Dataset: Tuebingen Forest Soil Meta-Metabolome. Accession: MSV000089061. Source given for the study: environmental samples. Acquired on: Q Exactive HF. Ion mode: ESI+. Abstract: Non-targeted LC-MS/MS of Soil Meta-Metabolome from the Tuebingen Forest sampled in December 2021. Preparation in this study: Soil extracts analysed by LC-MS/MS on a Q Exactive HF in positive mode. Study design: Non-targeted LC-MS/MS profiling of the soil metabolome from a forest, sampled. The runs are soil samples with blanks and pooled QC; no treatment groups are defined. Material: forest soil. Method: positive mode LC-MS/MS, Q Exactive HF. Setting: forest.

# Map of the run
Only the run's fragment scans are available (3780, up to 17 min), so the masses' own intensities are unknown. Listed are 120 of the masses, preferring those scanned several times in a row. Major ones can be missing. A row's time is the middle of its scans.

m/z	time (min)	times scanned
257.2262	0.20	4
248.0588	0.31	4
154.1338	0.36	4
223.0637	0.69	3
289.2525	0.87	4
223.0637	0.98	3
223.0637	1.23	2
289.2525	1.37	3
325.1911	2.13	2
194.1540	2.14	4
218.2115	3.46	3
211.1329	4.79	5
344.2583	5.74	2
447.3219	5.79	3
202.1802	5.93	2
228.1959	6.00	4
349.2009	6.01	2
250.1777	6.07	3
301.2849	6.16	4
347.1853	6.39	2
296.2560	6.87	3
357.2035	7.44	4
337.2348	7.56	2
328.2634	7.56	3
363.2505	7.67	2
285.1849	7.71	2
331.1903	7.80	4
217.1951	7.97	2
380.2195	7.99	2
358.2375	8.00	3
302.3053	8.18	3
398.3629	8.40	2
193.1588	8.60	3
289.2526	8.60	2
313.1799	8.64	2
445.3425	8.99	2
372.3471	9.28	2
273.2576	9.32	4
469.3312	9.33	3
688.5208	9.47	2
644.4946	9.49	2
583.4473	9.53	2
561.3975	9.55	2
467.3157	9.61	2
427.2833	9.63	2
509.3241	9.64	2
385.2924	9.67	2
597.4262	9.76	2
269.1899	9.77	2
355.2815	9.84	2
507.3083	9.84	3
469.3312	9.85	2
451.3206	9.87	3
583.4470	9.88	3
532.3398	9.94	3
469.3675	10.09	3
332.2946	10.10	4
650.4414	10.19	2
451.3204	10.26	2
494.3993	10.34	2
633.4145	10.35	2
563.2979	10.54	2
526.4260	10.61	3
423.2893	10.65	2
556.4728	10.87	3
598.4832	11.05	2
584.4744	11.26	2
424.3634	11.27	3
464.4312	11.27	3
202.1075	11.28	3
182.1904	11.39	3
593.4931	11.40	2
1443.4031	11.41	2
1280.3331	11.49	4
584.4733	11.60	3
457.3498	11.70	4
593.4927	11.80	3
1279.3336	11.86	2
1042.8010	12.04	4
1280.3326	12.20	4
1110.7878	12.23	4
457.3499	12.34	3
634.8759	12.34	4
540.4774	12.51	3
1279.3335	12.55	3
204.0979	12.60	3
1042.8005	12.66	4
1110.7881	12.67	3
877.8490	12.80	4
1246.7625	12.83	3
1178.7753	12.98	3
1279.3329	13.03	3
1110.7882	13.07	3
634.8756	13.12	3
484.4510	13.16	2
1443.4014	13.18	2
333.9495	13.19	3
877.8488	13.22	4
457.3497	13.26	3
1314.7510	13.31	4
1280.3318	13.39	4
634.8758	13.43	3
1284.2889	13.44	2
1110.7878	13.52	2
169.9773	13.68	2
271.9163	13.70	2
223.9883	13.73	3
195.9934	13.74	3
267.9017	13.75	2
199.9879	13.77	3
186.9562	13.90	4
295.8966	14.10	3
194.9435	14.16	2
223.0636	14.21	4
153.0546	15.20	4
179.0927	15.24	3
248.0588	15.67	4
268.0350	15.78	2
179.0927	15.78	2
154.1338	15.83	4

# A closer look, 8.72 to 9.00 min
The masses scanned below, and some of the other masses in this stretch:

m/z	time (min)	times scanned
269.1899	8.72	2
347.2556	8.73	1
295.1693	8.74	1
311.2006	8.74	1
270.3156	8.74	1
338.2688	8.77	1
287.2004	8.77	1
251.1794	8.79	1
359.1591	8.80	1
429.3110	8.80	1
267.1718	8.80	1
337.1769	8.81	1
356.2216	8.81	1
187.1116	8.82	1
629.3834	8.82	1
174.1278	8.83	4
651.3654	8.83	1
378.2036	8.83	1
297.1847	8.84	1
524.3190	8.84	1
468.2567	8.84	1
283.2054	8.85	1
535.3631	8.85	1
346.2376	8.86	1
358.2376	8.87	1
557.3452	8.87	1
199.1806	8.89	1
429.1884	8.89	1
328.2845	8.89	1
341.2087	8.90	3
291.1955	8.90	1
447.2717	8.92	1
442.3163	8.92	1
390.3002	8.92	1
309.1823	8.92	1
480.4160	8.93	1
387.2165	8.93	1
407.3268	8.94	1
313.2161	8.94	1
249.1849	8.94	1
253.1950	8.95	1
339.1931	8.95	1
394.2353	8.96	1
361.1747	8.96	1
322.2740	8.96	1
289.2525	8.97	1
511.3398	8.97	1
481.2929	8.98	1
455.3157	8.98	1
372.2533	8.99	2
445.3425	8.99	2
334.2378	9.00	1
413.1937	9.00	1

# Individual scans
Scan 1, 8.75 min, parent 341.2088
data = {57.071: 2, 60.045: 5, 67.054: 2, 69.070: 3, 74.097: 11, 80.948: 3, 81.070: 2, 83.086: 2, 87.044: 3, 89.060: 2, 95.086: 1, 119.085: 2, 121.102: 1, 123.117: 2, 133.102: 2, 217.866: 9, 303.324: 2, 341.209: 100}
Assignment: Composition C20H30NaO3+; not identified further. This ion alone may not settle the call.

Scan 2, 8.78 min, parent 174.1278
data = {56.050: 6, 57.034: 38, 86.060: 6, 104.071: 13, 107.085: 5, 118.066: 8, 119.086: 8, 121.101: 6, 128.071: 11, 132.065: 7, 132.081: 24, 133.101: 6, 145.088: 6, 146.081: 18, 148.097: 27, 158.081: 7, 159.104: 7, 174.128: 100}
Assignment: Best ion formula, uncertain: C12H16N+.

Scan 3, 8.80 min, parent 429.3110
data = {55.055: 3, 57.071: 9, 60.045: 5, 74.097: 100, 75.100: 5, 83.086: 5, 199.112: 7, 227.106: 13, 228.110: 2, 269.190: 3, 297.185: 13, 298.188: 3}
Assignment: Best ion formula, uncertain: C26H41N2O3+. This ion alone may not settle the call. Estimated probability 0.90.
Assigned peaks: m/z 57.071 C4H9+; m/z 60.045 C2H6NO+; m/z 74.097 C4H12N+; m/z 83.086 C6H11+; m/z 199.112 C14H15O+; m/z 227.106 C15H15O2+; m/z 297.185 C20H25O2+ (C6H16N2O lost)

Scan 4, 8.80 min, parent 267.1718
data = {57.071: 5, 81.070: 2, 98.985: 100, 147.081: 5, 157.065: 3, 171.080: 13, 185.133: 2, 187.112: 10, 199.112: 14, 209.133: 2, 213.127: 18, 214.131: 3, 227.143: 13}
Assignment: Tentatively Tributyl phosphate, CCCCOP(=O)(OCCCC)OCCCC (C12H27O4P, [M+H]+). Estimated probability 0.58.
Structure candidates for C12H27O4P [M+H]+, most likely first: 0.58 Tributyl phosphate, CCCCOP(=O)(OCCCC)OCCCC; 0.42 none of these
Assigned peaks: m/z 57.071 C4H9+; m/z 98.985 H4O4P+ (C12H24 lost)

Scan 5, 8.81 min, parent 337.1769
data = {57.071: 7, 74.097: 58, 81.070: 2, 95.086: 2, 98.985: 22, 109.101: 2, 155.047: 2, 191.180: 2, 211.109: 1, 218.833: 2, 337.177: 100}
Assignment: Composition C20H26NaO3+; not identified further. A better scan would help confirm this.

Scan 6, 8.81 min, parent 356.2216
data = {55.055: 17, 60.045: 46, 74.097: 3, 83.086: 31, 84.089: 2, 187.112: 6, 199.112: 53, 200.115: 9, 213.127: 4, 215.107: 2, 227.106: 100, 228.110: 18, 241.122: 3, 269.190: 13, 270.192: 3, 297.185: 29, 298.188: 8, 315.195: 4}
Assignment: Best ion formula, uncertain: C22H30NO3+. Estimated probability 0.59.
Assigned peaks: m/z 55.055 C4H7+; m/z 60.045 C2H6NO+; m/z 83.086 C6H11+; m/z 187.112 C13H15O+ (C9H15NO2 lost); m/z 199.112 C14H15O+ (C8H15NO2 lost); m/z 227.106 C15H15O2+ (C7H15NO lost); m/z 269.190 C19H25O+ (C3H5NO2 lost); m/z 297.185 C20H25O2+ (C2H5NO lost); m/z 315.195 C20H27O3+ (C2H3N lost)

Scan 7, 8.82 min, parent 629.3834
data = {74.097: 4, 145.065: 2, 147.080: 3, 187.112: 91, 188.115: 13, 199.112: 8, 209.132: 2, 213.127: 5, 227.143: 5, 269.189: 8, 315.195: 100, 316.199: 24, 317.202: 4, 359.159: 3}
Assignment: Composition C40H53O6+; not identified further. Estimated probability 0.96. Likely class: Prenol lipids.
Assigned peaks: m/z 187.112 C13H15O+; m/z 199.112 C14H15O+; m/z 213.127 C15H17O+; m/z 227.143 C16H19O+; m/z 269.189 C19H25O+; m/z 315.195 C20H27O3+

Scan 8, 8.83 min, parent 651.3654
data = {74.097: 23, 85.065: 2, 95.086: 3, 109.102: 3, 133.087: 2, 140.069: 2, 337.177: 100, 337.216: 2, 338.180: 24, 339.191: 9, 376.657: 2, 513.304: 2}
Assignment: Composition C40H52NaO6+; not identified further.

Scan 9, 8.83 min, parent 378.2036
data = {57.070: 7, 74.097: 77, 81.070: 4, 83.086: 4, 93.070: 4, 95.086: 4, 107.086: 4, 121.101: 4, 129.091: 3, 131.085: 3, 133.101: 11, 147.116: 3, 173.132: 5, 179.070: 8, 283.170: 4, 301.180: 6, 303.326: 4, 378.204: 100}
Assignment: Best ion formula, uncertain: C22H29NNaO3+. This ion alone may not settle the call. Estimated probability 0.80.
Assigned peaks: m/z 57.070 C4H9+; m/z 74.097 C4H12N+; m/z 81.070 C6H9+; m/z 83.086 C6H11+; m/z 93.070 C7H9+; m/z 95.086 C7H11+; m/z 107.086 C8H11+; m/z 129.091 C7H13O2+; m/z 147.116 C11H15+; m/z 173.132 C13H17+; m/z 179.070 C10H11O3+ (C12H18NNa lost); m/z 283.170 C19H23O2+ (C3H6NNaO lost); m/z 301.180 C19H25O3+ (C3H4NNa lost); m/z 378.204 C22H29NNaO3+ precursor

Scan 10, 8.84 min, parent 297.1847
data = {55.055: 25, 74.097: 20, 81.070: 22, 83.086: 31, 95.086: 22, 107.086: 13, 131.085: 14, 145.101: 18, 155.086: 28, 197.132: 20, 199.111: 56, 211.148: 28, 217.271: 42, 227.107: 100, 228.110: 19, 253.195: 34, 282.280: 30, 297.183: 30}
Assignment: Composition C20H25O2+; not identified further. Estimated probability 1.00.
Structure candidates for C20H26O3 [M+H-H2O]+, most likely first: 0.14 4-Oxoretinoic acid, CC(C=CC1=C(C)C(=O)CCC1(C)C)=CC=CC(C)=CC(=O)O; 0.86 none of these
Assigned peaks: m/z 55.055 C4H7+; m/z 81.070 C6H9+; m/z 83.086 C6H11+; m/z 95.086 C7H11+; m/z 107.086 C8H11+ (C12H14O2 lost); m/z 131.085 C10H11+ (C10H14O2 lost); m/z 145.101 C11H13+ (C9H12O2 lost); m/z 155.086 C12H11+ (C8H14O2 lost); m/z 197.132 C15H17+ (C5H8O2 lost); m/z 199.111 C14H15O+ (C6H10O lost); m/z 211.148 C16H19+ (C4H6O2 lost); m/z 227.107 C15H15O2+ (C5H10 lost); m/z 253.195 C19H25+ (CO2 lost); m/z 297.183 C20H25O2+ precursor

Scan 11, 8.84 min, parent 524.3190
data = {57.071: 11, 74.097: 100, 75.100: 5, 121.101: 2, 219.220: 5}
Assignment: Best ion formula, uncertain: C26H47NNaO8+. This ion alone may not settle the call. Estimated probability 0.71.
Assigned peaks: m/z 57.071 C4H9+; m/z 74.097 C4H12N+

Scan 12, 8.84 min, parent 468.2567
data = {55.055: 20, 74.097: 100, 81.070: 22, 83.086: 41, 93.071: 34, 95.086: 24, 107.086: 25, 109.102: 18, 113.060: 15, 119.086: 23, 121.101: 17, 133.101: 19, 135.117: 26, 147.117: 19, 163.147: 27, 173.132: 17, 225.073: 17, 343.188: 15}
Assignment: Best ion formula, uncertain: C22H39NNaO8+. This ion alone may not settle the call. Estimated probability 0.74.
Assigned peaks: m/z 55.055 C4H7+; m/z 74.097 C4H12N+; m/z 81.070 C6H9+; m/z 83.086 C6H11+; m/z 93.071 C7H9+; m/z 95.086 C7H11+; m/z 107.086 C8H11+; m/z 109.102 C8H13+; m/z 113.060 C6H9O2+; m/z 119.086 C9H11+; m/z 135.117 C10H15+; m/z 147.117 C11H15+; m/z 163.147 C12H19+; m/z 173.132 C13H17+; m/z 225.073 C9H14NaO5+

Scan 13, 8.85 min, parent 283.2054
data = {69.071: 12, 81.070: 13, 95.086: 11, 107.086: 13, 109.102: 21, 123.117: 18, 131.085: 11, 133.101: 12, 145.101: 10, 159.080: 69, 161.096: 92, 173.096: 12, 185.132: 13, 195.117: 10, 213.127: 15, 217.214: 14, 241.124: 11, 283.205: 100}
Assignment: Composition C20H27O+; not identified further. Estimated probability 1.00.
Assigned peaks: m/z 69.071 C5H9+; m/z 81.070 C6H9+; m/z 95.086 C7H11+ (C13H16O lost); m/z 107.086 C8H11+ (C12H16O lost); m/z 109.102 C8H13+ (C12H14O lost); m/z 123.117 C9H15+ (C11H12O lost); m/z 131.085 C10H11+ (C10H16O lost); m/z 145.101 C11H13+ (C9H14O lost); m/z 159.080 C11H11O+ (C9H16 lost); m/z 161.096 C11H13O+ (C9H14 lost); m/z 173.096 C12H13O+ (C8H14 lost); m/z 185.132 C14H17+ (C6H10O lost); m/z 195.117 C15H15+ (C5H12O lost); m/z 213.127 C15H17O+ (C5H10 lost); m/z 283.205 C20H27O+ precursor

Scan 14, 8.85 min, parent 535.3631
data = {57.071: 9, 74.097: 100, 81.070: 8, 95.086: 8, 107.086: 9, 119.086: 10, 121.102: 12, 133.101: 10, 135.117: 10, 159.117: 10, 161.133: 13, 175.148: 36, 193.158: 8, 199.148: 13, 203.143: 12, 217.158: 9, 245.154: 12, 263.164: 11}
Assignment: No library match. No confident formula. Small ions: 161.133 C12H17+, 159.117 C12H15+, 135.117 C10H15+, 119.086 C9H11+, 107.086 C8H11+, 95.086 C7H11+, 81.070 C6H9+.

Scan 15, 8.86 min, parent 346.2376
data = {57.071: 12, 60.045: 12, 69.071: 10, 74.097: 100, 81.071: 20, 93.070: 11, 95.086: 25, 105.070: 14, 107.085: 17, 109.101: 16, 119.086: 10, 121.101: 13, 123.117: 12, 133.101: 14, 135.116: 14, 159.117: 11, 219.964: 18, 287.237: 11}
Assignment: Composition C21H32NO3+; not identified further. Estimated probability 0.97.
Assigned peaks: m/z 57.071 C4H9+; m/z 69.071 C5H9+; m/z 81.071 C6H9+; m/z 93.070 C7H9+; m/z 95.086 C7H11+; m/z 105.070 C8H9+; m/z 107.085 C8H11+; m/z 109.101 C8H13+; m/z 119.086 C9H11+; m/z 123.117 C9H15+; m/z 135.116 C10H15+; m/z 159.117 C12H15+ (C9H17NO3 lost); m/z 287.237 C20H31O+ (CHNO2 lost)

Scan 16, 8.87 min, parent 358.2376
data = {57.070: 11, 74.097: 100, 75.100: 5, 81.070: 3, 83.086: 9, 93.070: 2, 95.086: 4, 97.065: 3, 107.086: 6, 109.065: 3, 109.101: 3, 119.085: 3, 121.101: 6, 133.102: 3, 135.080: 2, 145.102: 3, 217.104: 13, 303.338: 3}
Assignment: Likely formula C22H31NO3 ([M+H]+, ion C22H32NO3+). Estimated probability 0.82.
Assigned peaks: m/z 57.070 C4H9+; m/z 74.097 C4H12N+; m/z 83.086 C6H11+; m/z 107.086 C8H11+

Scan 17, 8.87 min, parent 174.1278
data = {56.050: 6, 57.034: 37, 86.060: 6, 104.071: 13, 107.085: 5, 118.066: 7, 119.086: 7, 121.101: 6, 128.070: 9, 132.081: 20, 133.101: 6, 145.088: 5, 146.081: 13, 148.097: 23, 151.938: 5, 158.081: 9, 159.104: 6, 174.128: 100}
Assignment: Best ion formula, uncertain: C12H16N+.

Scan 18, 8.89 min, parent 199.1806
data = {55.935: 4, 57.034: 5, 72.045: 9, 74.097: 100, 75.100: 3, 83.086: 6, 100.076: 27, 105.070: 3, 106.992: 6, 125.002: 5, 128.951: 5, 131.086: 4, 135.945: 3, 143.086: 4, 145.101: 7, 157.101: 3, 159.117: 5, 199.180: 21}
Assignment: Likely formula C11H22N2O ([M+H]+, ion C11H23N2O+). Estimated probability 0.96. Likely class: Organic carbonic acids and derivatives.
Structure candidates for C11H22N2O [M+H]+, most likely first: 0.45 3-cyclohexyl-1,1-diethylurea, CCN(CC)C(=O)NC1CCCCC1; 0.55 none of these
Assigned peaks: m/z 57.034 C3H5O+ (C8H18N2 lost); m/z 72.045 C3H6NO+ (C8H17N lost); m/z 74.097 C4H12N+ (C7H11NO lost); m/z 83.086 C6H11+ (C5H12N2O lost); m/z 100.076 C5H10NO+ (C6H13N lost); m/z 199.180 C11H23N2O+ precursor

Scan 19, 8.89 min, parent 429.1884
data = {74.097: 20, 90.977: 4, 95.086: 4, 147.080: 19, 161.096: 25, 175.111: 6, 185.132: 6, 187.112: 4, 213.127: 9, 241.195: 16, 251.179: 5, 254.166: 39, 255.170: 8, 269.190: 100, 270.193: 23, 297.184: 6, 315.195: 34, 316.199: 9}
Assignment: Best ion formula, uncertain: C22H30NaO7+. This ion alone may not settle the call. Estimated probability 0.70.
Assigned peaks: m/z 95.086 C7H11+; m/z 147.080 C10H11O+; m/z 161.096 C11H13O+; m/z 175.111 C12H15O+; m/z 185.132 C14H17+; m/z 187.112 C13H15O+; m/z 213.127 C15H17O+; m/z 241.195 C18H25+ (C4H5NaO7 lost); m/z 254.166 C18H22O+•; m/z 269.190 C19H25O+ (C3H5NaO6 lost); m/z 297.184 C20H25O2+ (C2H5NaO5 lost); m/z 315.195 C20H27O3+ (C2H3NaO4 lost)

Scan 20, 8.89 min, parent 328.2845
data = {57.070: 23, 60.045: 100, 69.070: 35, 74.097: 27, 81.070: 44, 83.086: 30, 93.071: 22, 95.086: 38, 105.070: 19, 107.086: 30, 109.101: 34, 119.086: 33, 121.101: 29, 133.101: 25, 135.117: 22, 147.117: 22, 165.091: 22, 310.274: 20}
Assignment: Composition C19H38NO3+; not identified further. Estimated probability 0.98.
Assigned peaks: m/z 57.070 C4H9+; m/z 60.045 C2H6NO+; m/z 69.070 C5H9+; m/z 74.097 C4H12N+; m/z 81.070 C6H9+; m/z 83.086 C6H11+; m/z 93.071 C7H9+; m/z 95.086 C7H11+; m/z 105.070 C8H9+; m/z 107.086 C8H11+; m/z 109.101 C8H13+; m/z 119.086 C9H11+; m/z 135.117 C10H15+; m/z 147.117 C11H15+; m/z 165.091 C10H13O2+; m/z 310.274 C19H36NO2+ (H2O lost)

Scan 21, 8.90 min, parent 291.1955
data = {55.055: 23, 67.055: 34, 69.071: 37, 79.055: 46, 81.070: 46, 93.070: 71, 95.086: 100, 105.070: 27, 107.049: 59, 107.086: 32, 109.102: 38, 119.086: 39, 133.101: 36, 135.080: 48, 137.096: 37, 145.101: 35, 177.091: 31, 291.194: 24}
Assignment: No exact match. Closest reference: FA 18:4;O ([M+H]+ 293.2111), shifted by -2.0157 (-H2). Formula C18H26O3, [M+H]+. Likely change: two fewer hydrogens (one more ring or double bond). The link is tentative.
Assigned peaks: m/z 55.055 C4H7+; m/z 67.055 C5H7+; m/z 69.071 C5H9+; m/z 79.055 C6H7+; m/z 81.070 C6H9+; m/z 93.070 C7H9+ (C11H18O3 lost); m/z 95.086 C7H11+ (C11H16O3 lost); m/z 105.070 C8H9+ (C10H18O3 lost); m/z 107.049 C7H7O+ (C11H20O2 lost); m/z 107.086 C8H11+ (C10H16O3 lost); m/z 109.102 C8H13+ (C10H14O3 lost); m/z 119.086 C9H11+ (C9H16O3 lost); m/z 135.080 C9H11O+ (C9H16O2 lost); m/z 137.096 C9H13O+ (C9H14O2 lost); m/z 145.101 C11H13+ (C7H14O3 lost); m/z 291.194 C18H27O3+ precursor

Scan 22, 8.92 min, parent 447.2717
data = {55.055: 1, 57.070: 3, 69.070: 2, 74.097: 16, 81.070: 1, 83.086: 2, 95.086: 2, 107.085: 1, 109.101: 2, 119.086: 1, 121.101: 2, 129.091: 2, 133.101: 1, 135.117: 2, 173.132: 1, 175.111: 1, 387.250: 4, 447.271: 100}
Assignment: Best ion formula, uncertain: C24H40NaO6+. Estimated probability 0.57.
Structure candidates for C24H40O6 [M+Na]+, most likely first: 0.10 CC(=O)OCC(OC(C)=O)C1(C)CC(O)C2C(C)(CCC3C(C)(C)CCCC32C)O1; 0.05 4,5-di-O-acetyl hygrophorone A14, CCCCCCCCCCCCCCC(OC(C)=O)C1(O)C(=O)C=CC1OC(C)=O; 0.85 none of these
Assigned peaks: m/z 55.055 C4H7+; m/z 57.070 C4H9+; m/z 69.070 C5H9+; m/z 81.070 C6H9+; m/z 83.086 C6H11+; m/z 95.086 C7H11+; m/z 107.085 C8H11+; m/z 109.101 C8H13+; m/z 119.086 C9H11+; m/z 129.091 C7H13O2+; m/z 135.117 C10H15+; m/z 173.132 C13H17+; m/z 175.111 C12H15O+; m/z 387.250 C22H36NaO4+ (C2H4O2 lost); m/z 447.271 C24H40NaO6+ precursor

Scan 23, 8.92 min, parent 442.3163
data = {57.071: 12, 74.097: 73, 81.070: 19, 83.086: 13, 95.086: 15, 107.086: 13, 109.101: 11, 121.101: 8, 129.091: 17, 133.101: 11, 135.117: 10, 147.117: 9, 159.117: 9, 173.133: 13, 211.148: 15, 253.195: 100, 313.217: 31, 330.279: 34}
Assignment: Best ion formula, uncertain: C24H44NO6+. Estimated probability 0.57.
Assigned peaks: m/z 57.071 C4H9+; m/z 74.097 C4H12N+; m/z 81.070 C6H9+; m/z 83.086 C6H11+; m/z 95.086 C7H11+; m/z 107.086 C8H11+; m/z 109.101 C8H13+; m/z 129.091 C7H13O2+; m/z 135.117 C10H15+; m/z 147.117 C11H15+; m/z 159.117 C12H15+; m/z 173.133 C13H17+; m/z 211.148 C16H19+; m/z 313.217 C21H29O2+; m/z 330.279 C22H36NO+

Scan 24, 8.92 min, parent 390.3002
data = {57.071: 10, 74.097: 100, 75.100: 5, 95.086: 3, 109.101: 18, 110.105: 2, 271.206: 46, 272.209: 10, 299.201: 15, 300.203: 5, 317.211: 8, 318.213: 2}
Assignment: Composition C24H40NO3+; not identified further. Estimated probability 0.99.
Assigned peaks: m/z 57.071 C4H9+; m/z 109.101 C8H13+; m/z 271.206 C19H27O+ (C5H13NO2 lost); m/z 317.211 C20H29O3+ (C4H11N lost)

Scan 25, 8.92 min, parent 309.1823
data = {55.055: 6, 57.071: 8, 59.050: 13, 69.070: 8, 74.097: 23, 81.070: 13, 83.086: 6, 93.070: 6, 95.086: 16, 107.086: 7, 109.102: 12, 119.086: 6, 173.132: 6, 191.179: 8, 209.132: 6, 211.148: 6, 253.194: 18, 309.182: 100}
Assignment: Composition C19H26NaO2+; not identified further. This ion alone may not settle the call. Estimated probability 0.97.
Assigned peaks: m/z 55.055 C4H7+; m/z 57.071 C4H9+; m/z 59.050 C3H7O+; m/z 69.070 C5H9+; m/z 81.070 C6H9+; m/z 83.086 C6H11+; m/z 93.070 C7H9+; m/z 95.086 C7H11+; m/z 107.086 C8H11+; m/z 109.102 C8H13+; m/z 119.086 C9H11+ (C10H15NaO2 lost); m/z 173.132 C13H17+ (C6H9NaO2 lost); m/z 191.179 C14H23+ (C5H3NaO2 lost); m/z 209.132 C16H17+; m/z 211.148 C16H19+ (C3H7NaO2 lost); m/z 309.182 C19H26NaO2+ precursor

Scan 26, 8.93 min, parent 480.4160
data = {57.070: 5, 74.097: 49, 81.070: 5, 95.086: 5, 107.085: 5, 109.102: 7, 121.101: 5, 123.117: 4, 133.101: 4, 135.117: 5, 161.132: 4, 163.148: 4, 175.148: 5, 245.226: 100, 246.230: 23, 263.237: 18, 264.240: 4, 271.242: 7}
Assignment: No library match. No confident formula. Small ions: 135.117 C10H15+, 109.102 C8H13+, 95.086 C7H11+.

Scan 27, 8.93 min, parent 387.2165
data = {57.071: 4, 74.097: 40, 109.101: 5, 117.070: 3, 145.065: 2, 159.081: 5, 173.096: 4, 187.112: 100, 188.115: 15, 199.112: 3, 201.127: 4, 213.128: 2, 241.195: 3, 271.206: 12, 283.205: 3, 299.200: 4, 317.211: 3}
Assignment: Likely formula C23H30O5 ([M+H]+, ion C23H31O5+). Estimated probability 0.95. Likely class: Prenol lipids.
Assigned peaks: m/z 109.101 C8H13+; m/z 159.081 C11H11O+; m/z 187.112 C13H15O+; m/z 271.206 C19H27O+ (C4H4O4 lost)

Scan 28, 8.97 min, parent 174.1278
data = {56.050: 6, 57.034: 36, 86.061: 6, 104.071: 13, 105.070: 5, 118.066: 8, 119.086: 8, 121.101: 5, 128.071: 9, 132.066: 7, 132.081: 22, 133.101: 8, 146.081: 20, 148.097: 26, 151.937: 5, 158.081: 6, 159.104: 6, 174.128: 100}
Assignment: Best ion formula, uncertain: C12H16N+.

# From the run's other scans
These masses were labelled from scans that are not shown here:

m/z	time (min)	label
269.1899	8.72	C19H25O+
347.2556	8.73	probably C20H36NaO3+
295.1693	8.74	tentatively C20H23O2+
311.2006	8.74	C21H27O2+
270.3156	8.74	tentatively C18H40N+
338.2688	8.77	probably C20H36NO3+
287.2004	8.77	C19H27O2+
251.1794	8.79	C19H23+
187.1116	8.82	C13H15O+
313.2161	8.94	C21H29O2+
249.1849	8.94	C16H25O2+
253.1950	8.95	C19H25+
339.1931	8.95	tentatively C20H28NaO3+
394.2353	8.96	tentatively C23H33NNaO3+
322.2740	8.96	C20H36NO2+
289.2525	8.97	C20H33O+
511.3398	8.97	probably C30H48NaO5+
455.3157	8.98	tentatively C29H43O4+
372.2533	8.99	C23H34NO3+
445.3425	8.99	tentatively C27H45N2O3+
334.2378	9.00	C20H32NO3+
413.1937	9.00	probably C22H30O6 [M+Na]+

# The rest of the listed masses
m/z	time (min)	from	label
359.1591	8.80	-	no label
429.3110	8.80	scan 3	tentatively C26H41N2O3+
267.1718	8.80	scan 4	tentatively Tributyl phosphate, C12H27O4P [M+H]+, usually a lab contaminant
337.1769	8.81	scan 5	probably C20H26NaO3+
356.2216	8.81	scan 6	tentatively C22H30NO3+
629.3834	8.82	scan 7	C40H53O6+
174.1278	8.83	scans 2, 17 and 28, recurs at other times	tentatively C12H16N+ (perhaps background, or a peak's tail)
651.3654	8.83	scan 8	probably C40H52NaO6+
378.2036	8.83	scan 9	tentatively C22H29NNaO3+
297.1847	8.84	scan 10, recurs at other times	C20H25O2+ (perhaps background, or a peak's tail)
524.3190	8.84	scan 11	tentatively C26H47NNaO8+
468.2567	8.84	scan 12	tentatively C22H39NNaO8+
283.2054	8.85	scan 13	C20H27O+
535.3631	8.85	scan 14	no label
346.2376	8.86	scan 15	C21H32NO3+
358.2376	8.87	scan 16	probably C22H31NO3 [M+H]+
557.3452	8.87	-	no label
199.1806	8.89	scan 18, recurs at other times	probably C11H22N2O [M+H]+ (perhaps background, or a peak's tail)
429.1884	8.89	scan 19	tentatively C22H30NaO7+
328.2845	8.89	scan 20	C19H38NO3+
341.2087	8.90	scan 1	probably C20H30NaO3+
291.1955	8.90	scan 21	probably C18H26O3 [M+H]+
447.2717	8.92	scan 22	tentatively C24H40NaO6+
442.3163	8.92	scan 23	tentatively C24H44NO6+
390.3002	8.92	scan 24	C24H40NO3+
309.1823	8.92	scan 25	probably C19H26NaO2+
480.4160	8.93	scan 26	no label
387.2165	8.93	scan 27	probably C23H30O5 [M+H]+
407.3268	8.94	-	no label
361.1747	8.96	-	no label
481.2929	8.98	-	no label